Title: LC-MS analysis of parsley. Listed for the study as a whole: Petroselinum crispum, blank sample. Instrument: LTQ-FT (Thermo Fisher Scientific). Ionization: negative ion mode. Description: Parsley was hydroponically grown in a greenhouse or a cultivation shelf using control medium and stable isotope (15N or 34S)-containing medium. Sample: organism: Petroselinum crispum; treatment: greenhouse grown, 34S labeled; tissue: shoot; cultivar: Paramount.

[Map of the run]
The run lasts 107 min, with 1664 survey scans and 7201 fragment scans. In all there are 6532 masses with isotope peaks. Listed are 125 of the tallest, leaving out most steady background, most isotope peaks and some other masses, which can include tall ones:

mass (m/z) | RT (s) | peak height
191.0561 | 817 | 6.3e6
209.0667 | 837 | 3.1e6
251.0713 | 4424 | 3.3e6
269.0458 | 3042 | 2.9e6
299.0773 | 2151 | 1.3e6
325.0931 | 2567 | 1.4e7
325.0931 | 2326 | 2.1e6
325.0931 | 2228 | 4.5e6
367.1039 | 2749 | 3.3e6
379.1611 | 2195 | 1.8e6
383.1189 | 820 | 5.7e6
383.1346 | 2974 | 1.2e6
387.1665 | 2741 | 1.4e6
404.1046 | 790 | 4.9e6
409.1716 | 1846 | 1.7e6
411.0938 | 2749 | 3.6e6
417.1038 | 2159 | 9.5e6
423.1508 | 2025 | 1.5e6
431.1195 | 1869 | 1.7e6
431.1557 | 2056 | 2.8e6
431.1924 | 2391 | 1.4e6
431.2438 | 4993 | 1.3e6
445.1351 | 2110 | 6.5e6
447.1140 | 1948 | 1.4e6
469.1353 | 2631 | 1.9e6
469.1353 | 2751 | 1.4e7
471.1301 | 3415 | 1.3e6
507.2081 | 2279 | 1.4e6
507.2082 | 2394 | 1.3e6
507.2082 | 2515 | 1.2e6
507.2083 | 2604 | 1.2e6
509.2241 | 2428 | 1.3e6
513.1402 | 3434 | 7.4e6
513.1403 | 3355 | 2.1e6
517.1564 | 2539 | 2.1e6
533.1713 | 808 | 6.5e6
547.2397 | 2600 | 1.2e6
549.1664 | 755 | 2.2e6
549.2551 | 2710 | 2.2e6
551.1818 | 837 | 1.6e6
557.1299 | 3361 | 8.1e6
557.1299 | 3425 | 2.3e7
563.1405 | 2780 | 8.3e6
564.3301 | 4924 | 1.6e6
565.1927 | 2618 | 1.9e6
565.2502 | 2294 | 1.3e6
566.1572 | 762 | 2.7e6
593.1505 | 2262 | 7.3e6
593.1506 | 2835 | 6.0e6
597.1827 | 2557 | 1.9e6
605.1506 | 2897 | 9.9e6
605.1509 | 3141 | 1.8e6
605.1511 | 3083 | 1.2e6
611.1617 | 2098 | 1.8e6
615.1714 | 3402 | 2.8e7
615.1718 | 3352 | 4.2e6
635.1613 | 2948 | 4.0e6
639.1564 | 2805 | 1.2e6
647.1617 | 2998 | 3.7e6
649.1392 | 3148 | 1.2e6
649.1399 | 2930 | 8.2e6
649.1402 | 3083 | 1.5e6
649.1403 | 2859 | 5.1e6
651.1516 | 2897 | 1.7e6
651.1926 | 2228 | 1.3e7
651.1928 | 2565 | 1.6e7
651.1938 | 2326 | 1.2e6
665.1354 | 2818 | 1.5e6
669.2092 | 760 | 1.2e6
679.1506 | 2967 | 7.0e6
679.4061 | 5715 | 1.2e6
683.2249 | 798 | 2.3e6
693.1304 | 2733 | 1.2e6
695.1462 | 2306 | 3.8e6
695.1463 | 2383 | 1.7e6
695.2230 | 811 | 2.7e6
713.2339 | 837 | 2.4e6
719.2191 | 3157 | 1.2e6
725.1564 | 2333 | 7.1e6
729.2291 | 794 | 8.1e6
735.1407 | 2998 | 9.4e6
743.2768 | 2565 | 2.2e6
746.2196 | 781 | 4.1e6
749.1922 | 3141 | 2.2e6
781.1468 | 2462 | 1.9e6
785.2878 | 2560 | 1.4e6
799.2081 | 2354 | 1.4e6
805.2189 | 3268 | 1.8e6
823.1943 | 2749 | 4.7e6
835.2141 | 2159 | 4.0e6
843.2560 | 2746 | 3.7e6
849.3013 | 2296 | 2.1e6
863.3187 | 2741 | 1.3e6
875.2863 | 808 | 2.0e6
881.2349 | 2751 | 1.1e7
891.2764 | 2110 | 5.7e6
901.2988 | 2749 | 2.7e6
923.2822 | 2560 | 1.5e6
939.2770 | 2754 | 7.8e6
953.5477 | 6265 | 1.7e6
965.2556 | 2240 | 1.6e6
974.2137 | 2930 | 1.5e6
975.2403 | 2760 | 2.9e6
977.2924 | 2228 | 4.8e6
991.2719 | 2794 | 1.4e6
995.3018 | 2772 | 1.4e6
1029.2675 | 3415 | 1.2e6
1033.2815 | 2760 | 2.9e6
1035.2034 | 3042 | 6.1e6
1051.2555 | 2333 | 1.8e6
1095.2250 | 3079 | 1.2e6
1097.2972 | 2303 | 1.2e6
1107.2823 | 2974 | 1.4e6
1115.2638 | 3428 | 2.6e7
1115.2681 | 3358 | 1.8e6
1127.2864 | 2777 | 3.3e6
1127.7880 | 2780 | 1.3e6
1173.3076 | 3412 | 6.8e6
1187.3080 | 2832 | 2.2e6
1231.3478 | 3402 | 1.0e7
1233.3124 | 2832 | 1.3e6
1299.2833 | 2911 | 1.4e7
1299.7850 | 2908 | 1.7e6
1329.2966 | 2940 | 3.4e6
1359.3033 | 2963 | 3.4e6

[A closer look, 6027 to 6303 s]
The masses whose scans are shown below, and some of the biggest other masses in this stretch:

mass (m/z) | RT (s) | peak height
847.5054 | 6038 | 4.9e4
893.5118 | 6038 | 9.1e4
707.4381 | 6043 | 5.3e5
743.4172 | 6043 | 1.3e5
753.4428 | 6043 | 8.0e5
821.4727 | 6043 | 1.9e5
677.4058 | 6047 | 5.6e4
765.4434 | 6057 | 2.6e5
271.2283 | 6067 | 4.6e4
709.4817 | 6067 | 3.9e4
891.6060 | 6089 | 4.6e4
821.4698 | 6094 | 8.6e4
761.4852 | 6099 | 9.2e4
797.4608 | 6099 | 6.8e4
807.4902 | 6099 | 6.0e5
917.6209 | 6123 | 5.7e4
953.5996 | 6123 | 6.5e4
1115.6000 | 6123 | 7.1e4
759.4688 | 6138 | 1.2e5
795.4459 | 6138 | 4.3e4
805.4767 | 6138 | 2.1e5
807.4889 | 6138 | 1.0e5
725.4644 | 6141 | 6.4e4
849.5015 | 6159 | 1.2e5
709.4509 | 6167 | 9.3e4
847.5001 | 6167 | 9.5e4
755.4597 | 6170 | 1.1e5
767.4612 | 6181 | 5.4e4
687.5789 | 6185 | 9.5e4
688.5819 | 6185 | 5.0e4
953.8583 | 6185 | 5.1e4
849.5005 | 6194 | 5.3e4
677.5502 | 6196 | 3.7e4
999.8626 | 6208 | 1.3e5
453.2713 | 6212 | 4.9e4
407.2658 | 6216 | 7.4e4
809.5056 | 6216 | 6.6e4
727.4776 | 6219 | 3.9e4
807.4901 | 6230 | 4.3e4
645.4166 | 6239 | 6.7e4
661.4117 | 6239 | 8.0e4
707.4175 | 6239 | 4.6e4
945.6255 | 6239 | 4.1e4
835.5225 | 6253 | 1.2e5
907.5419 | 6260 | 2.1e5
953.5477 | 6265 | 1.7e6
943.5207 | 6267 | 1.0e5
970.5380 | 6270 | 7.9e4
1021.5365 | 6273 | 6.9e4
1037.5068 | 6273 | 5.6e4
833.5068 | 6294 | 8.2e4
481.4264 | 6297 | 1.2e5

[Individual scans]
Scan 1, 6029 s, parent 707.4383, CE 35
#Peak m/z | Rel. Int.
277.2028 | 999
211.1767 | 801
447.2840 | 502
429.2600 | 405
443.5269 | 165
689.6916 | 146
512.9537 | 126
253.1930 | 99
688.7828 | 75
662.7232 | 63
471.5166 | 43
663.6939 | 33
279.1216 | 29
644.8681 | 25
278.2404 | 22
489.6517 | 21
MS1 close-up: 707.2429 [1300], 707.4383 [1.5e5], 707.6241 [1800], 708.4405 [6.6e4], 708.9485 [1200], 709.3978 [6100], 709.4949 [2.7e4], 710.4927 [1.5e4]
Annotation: Best ion formula, uncertain: C39H63O11-. Another ion of the same compound would help confirm this. Much of the strong signal is not assigned to this ion.

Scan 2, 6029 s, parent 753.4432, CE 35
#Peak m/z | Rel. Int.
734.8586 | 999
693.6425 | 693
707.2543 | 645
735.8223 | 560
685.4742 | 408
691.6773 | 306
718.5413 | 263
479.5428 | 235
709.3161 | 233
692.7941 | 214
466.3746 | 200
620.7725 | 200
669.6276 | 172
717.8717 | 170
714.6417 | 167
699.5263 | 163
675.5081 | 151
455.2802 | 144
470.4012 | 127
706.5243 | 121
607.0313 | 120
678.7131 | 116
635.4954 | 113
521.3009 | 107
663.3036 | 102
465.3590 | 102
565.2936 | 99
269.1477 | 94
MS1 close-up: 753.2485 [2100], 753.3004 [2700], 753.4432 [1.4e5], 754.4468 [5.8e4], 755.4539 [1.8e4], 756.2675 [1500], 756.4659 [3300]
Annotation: Appears at about the same time as scan 1, and together they fit one molecule, C39H64O11, as [M-H]- there and [M+HCOO]- here. That would make the ion C40H65O13-.

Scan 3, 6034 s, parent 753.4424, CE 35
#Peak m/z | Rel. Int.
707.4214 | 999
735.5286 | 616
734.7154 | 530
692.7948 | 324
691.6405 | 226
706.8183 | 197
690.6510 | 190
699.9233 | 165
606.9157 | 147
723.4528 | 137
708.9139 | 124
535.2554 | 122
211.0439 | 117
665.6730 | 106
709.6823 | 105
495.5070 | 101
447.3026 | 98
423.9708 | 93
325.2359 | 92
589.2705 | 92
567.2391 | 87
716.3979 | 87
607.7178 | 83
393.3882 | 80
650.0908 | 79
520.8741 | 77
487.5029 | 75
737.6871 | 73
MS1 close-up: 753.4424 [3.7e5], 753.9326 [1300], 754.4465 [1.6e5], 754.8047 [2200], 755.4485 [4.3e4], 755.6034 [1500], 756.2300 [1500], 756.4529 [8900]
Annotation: Comes out with scan 1, and the two masses fit one molecule, C39H64O11, as [M-H]- there and [M+HCOO]- here. The ion is then C40H65O13-.

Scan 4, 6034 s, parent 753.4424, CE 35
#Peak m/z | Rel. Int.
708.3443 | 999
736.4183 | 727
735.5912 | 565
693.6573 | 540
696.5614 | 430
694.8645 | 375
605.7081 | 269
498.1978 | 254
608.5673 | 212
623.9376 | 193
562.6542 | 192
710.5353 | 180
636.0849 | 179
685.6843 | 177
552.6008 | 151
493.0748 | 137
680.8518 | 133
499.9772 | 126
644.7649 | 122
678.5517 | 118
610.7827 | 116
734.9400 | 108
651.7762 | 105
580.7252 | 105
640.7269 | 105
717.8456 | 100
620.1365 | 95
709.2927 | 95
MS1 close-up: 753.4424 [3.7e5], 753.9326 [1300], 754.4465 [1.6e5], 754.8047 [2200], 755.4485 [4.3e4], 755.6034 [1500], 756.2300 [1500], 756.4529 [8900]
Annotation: Comes out with scan 1, and together they fit one molecule, C39H64O11, as [M-H]- there and [M+HCOO]- here. So this ion is probably C40H65O13-.

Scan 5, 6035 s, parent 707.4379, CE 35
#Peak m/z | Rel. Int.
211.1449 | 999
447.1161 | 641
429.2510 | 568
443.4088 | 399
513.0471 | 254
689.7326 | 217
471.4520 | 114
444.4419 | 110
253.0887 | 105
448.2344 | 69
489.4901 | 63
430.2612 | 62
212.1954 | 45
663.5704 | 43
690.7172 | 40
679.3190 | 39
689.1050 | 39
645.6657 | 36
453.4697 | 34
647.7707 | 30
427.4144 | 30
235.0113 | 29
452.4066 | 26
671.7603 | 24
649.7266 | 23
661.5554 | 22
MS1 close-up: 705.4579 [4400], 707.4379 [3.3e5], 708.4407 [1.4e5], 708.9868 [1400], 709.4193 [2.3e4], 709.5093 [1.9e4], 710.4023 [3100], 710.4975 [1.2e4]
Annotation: Best ion formula, uncertain: C39H63O11-. Another ion of the same compound would help confirm this. Much of the strong signal is not assigned to this ion.

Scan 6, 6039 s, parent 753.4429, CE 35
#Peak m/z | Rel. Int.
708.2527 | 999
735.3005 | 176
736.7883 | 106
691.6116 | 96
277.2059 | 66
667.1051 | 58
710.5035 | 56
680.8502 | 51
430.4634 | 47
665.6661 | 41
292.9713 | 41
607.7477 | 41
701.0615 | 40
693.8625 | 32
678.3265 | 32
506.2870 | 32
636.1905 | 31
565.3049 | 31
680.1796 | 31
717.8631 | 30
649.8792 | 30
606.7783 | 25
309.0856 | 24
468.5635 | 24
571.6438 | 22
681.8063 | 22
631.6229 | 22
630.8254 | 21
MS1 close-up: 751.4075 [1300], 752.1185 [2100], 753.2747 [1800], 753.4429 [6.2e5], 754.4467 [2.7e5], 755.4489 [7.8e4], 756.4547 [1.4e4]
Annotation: Appears at about the same time as scan 1, and together they fit one molecule, C39H64O11, as [M-H]- there and [M+HCOO]- here. The ion is then C40H65O13-.

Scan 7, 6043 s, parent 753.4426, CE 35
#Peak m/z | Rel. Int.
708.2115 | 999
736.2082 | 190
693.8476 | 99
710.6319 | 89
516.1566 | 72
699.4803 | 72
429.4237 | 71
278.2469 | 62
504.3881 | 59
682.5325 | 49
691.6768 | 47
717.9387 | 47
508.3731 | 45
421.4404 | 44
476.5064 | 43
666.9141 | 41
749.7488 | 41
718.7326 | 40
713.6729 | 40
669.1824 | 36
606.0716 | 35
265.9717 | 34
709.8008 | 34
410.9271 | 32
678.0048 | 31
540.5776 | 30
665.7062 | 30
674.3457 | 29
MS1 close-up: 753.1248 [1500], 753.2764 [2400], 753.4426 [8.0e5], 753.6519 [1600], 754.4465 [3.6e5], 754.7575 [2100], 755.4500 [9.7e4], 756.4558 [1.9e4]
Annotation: This mass peaks at the same time as that of scan 1, and together they fit one molecule, C39H64O11, as [M-H]- there and [M+HCOO]- here. That would make the ion C40H65O13-.

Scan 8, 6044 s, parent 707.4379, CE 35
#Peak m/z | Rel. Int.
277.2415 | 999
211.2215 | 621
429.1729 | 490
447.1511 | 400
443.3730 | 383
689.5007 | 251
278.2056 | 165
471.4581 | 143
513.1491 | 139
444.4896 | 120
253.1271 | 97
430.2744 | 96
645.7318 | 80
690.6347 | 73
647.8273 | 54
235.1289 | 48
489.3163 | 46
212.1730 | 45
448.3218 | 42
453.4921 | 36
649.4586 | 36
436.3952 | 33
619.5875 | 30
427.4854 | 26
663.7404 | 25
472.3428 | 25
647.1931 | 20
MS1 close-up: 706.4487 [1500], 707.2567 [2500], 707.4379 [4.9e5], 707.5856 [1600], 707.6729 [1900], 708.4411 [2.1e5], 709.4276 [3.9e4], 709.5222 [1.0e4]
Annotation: Best ion formula, uncertain: C39H63O11-. Another ion of the same compound would help confirm this. Much of the strong signal is not assigned to this ion.

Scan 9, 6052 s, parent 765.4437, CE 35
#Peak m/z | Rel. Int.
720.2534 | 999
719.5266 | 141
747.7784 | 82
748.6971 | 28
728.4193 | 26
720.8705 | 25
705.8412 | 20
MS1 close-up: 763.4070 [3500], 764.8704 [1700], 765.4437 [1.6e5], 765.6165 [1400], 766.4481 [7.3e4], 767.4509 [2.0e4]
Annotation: Best ion formula, uncertain: C41H65O13-. This scan alone may not settle the call. Much of the strong signal is not assigned to this ion.

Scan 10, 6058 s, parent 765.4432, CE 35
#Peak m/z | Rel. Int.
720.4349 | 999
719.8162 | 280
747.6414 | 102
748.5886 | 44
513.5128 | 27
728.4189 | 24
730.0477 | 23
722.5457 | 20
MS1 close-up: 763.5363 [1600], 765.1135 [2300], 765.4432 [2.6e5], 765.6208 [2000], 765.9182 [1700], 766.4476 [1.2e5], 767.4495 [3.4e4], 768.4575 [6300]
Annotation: Best ion formula, uncertain: C41H65O13-. This scan alone may not settle the call. Much of the strong signal is not assigned to this ion.

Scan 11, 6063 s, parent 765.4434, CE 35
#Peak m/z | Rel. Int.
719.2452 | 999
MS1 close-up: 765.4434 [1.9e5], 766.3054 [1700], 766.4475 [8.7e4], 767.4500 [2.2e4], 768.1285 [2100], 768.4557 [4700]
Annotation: Best ion formula, uncertain: C41H65O13-. This scan alone may not settle the call. Much of the strong signal is not assigned to this ion.

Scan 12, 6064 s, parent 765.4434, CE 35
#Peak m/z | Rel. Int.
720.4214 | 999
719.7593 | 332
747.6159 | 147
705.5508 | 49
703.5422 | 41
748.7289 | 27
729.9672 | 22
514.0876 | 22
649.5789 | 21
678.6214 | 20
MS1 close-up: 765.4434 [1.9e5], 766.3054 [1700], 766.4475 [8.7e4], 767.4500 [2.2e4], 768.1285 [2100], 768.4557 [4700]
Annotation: Best ion formula, uncertain: C41H65O13-. This scan alone may not settle the call. Much of the strong signal is not assigned to this ion.

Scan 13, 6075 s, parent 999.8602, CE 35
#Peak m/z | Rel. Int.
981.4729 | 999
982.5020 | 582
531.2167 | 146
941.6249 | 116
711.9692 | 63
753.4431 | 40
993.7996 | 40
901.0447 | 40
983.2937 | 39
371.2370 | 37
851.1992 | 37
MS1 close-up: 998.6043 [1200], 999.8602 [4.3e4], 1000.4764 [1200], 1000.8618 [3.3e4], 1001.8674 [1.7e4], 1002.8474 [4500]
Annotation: Best ion formula, uncertain: C63H115O8-. Much of the strong signal is not assigned to this ion.

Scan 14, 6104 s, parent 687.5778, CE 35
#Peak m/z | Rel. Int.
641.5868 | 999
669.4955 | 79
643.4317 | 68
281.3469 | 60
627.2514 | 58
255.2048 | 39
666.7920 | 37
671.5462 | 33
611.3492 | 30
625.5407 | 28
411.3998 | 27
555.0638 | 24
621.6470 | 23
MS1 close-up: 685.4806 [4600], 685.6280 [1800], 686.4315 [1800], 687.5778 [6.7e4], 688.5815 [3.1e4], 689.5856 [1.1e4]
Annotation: Likely inorganic or metal-containing ion. This scan alone may not settle the call.

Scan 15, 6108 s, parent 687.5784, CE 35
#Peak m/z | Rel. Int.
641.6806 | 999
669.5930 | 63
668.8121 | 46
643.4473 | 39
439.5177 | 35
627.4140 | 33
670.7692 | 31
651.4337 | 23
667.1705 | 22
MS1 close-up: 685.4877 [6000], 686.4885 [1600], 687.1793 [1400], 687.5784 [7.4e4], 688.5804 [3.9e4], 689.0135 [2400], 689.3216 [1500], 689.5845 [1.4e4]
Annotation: Likely inorganic or metal-containing ion. This scan alone may not settle the call.

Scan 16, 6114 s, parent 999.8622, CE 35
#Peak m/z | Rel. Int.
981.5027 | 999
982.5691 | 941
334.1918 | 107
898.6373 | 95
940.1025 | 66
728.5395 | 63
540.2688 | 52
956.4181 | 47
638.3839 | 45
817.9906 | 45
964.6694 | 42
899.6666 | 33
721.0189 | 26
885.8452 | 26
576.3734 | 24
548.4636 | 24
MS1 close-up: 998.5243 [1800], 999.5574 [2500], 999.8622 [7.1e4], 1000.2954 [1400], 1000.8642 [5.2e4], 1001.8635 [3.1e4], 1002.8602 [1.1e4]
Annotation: Best ion formula, uncertain: C63H115O8-. This scan alone may not settle the call. Much of the strong signal is not assigned to this ion.

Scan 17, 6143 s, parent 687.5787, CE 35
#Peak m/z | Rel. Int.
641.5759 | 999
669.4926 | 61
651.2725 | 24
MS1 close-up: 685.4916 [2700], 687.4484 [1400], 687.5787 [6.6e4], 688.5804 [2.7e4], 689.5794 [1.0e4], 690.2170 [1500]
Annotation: Mass differences fit CH2O2 to 641.5759. Tentative formulas, best first: C41H75N4O4- 0.11.

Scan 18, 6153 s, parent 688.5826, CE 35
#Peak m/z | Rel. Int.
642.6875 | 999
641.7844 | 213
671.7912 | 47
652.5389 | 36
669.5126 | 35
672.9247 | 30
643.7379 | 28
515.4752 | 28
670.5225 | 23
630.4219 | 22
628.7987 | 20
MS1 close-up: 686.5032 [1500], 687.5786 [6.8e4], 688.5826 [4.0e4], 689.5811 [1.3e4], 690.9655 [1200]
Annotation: Likely inorganic or metal-containing ion.

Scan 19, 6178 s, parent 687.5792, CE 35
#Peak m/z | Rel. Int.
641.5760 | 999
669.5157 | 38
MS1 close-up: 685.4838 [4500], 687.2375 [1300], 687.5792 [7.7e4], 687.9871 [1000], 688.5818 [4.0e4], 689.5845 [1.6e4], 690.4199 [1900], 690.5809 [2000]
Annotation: Mass differences fit CH2O2 to 641.5760. Tentative formulas, best first: C41H75N4O4- 0.09.

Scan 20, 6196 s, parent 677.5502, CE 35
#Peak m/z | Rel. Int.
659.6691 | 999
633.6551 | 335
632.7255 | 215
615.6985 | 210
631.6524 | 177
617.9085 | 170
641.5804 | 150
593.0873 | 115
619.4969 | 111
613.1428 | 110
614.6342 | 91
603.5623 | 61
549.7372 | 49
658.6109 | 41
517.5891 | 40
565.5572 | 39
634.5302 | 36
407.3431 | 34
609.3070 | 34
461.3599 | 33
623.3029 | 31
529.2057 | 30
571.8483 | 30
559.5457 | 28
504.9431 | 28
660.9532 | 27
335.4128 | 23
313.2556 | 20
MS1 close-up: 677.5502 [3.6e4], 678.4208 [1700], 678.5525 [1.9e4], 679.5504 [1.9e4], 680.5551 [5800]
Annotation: Likely inorganic or metal-containing ion.

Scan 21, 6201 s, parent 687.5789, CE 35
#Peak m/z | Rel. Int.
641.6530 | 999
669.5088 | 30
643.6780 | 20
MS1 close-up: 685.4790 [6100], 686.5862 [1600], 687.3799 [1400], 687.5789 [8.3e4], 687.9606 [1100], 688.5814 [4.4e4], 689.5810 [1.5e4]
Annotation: Likely inorganic or metal-containing ion.

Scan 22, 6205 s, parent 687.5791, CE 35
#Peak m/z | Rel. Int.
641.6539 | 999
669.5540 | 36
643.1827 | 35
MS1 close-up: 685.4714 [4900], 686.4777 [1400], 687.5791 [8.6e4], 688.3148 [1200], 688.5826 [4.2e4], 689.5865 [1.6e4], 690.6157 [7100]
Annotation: Likely inorganic or metal-containing ion. This scan alone may not settle the call.

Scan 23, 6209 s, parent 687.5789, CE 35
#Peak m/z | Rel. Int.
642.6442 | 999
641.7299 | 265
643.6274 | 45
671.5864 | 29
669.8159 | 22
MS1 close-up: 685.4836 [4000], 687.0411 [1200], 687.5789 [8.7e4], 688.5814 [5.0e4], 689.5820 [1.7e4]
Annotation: Likely inorganic or metal-containing ion. This scan alone may not settle the call.

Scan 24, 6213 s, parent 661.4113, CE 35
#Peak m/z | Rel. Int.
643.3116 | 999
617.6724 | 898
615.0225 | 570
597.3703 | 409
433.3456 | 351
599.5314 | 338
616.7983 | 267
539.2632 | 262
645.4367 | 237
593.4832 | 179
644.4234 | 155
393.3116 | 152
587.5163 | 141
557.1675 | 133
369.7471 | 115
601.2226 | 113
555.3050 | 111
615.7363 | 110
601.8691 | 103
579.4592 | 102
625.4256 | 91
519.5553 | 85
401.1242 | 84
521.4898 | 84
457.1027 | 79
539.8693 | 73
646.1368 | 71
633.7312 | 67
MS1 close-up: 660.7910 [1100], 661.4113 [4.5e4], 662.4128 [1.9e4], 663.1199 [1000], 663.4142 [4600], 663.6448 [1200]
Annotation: Best ion formula, uncertain: C41H57O7-. This scan alone may not settle the call. Much of the strong signal is not assigned to this ion.

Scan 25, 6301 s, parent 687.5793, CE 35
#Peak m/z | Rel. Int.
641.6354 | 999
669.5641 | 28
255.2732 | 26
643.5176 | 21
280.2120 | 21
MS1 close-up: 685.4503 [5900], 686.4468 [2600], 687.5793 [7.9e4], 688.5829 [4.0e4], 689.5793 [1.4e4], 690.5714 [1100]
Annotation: Likely inorganic or metal-containing ion. This scan alone may not settle the call.

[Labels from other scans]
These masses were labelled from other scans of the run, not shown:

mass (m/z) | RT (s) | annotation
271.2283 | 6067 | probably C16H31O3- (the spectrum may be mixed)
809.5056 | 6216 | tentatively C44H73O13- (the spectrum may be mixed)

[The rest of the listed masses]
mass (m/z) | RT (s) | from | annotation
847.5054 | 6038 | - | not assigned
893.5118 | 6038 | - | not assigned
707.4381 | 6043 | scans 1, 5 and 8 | tentatively C39H63O11- (the spectrum may be mixed), which with 753.4428 and 743.4172 fits [M-H]- of C39H64O11
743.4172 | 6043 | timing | probably [M+Cl]- of the molecule that gives 707.4381 (tentatively C39H64O11)
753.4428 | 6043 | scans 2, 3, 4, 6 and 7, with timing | probably [M+HCOO]- of the molecule that gives 707.4381 (tentatively C39H64O11)
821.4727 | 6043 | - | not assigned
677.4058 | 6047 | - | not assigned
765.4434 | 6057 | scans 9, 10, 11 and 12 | tentatively C41H65O13- (the spectrum may be mixed)
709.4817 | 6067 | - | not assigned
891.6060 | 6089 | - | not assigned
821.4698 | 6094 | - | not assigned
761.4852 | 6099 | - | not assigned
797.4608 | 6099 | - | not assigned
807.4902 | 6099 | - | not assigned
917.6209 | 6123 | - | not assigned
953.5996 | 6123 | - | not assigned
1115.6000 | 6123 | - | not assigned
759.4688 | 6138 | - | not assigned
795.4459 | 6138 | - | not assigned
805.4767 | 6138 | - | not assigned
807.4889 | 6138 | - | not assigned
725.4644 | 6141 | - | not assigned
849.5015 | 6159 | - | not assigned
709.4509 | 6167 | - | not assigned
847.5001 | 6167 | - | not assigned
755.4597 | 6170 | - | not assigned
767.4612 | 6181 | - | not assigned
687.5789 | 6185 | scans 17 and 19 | not assigned
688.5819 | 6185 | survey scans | probably an isotope peak of 687.5789
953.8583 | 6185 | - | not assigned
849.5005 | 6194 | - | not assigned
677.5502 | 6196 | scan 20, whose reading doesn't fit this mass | not assigned
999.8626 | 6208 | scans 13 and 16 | tentatively C63H115O8- (the spectrum may be mixed)
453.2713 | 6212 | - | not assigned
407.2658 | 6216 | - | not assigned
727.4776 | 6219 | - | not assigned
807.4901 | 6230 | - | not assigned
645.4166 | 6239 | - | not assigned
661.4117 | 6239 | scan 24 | tentatively C41H57O7- (the spectrum may be mixed)
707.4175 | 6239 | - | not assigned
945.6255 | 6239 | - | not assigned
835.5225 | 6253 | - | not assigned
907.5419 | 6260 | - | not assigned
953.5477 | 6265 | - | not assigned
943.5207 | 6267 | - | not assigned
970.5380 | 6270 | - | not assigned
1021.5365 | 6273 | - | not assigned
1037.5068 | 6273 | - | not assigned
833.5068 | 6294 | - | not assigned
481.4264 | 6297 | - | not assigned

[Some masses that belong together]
- At 6043 s, 3 masses probably come from one molecule, C39H64O11: 707.4381 [M-H]-, 753.4428 [M+HCOO]- and 743.4172 [M+Cl]-.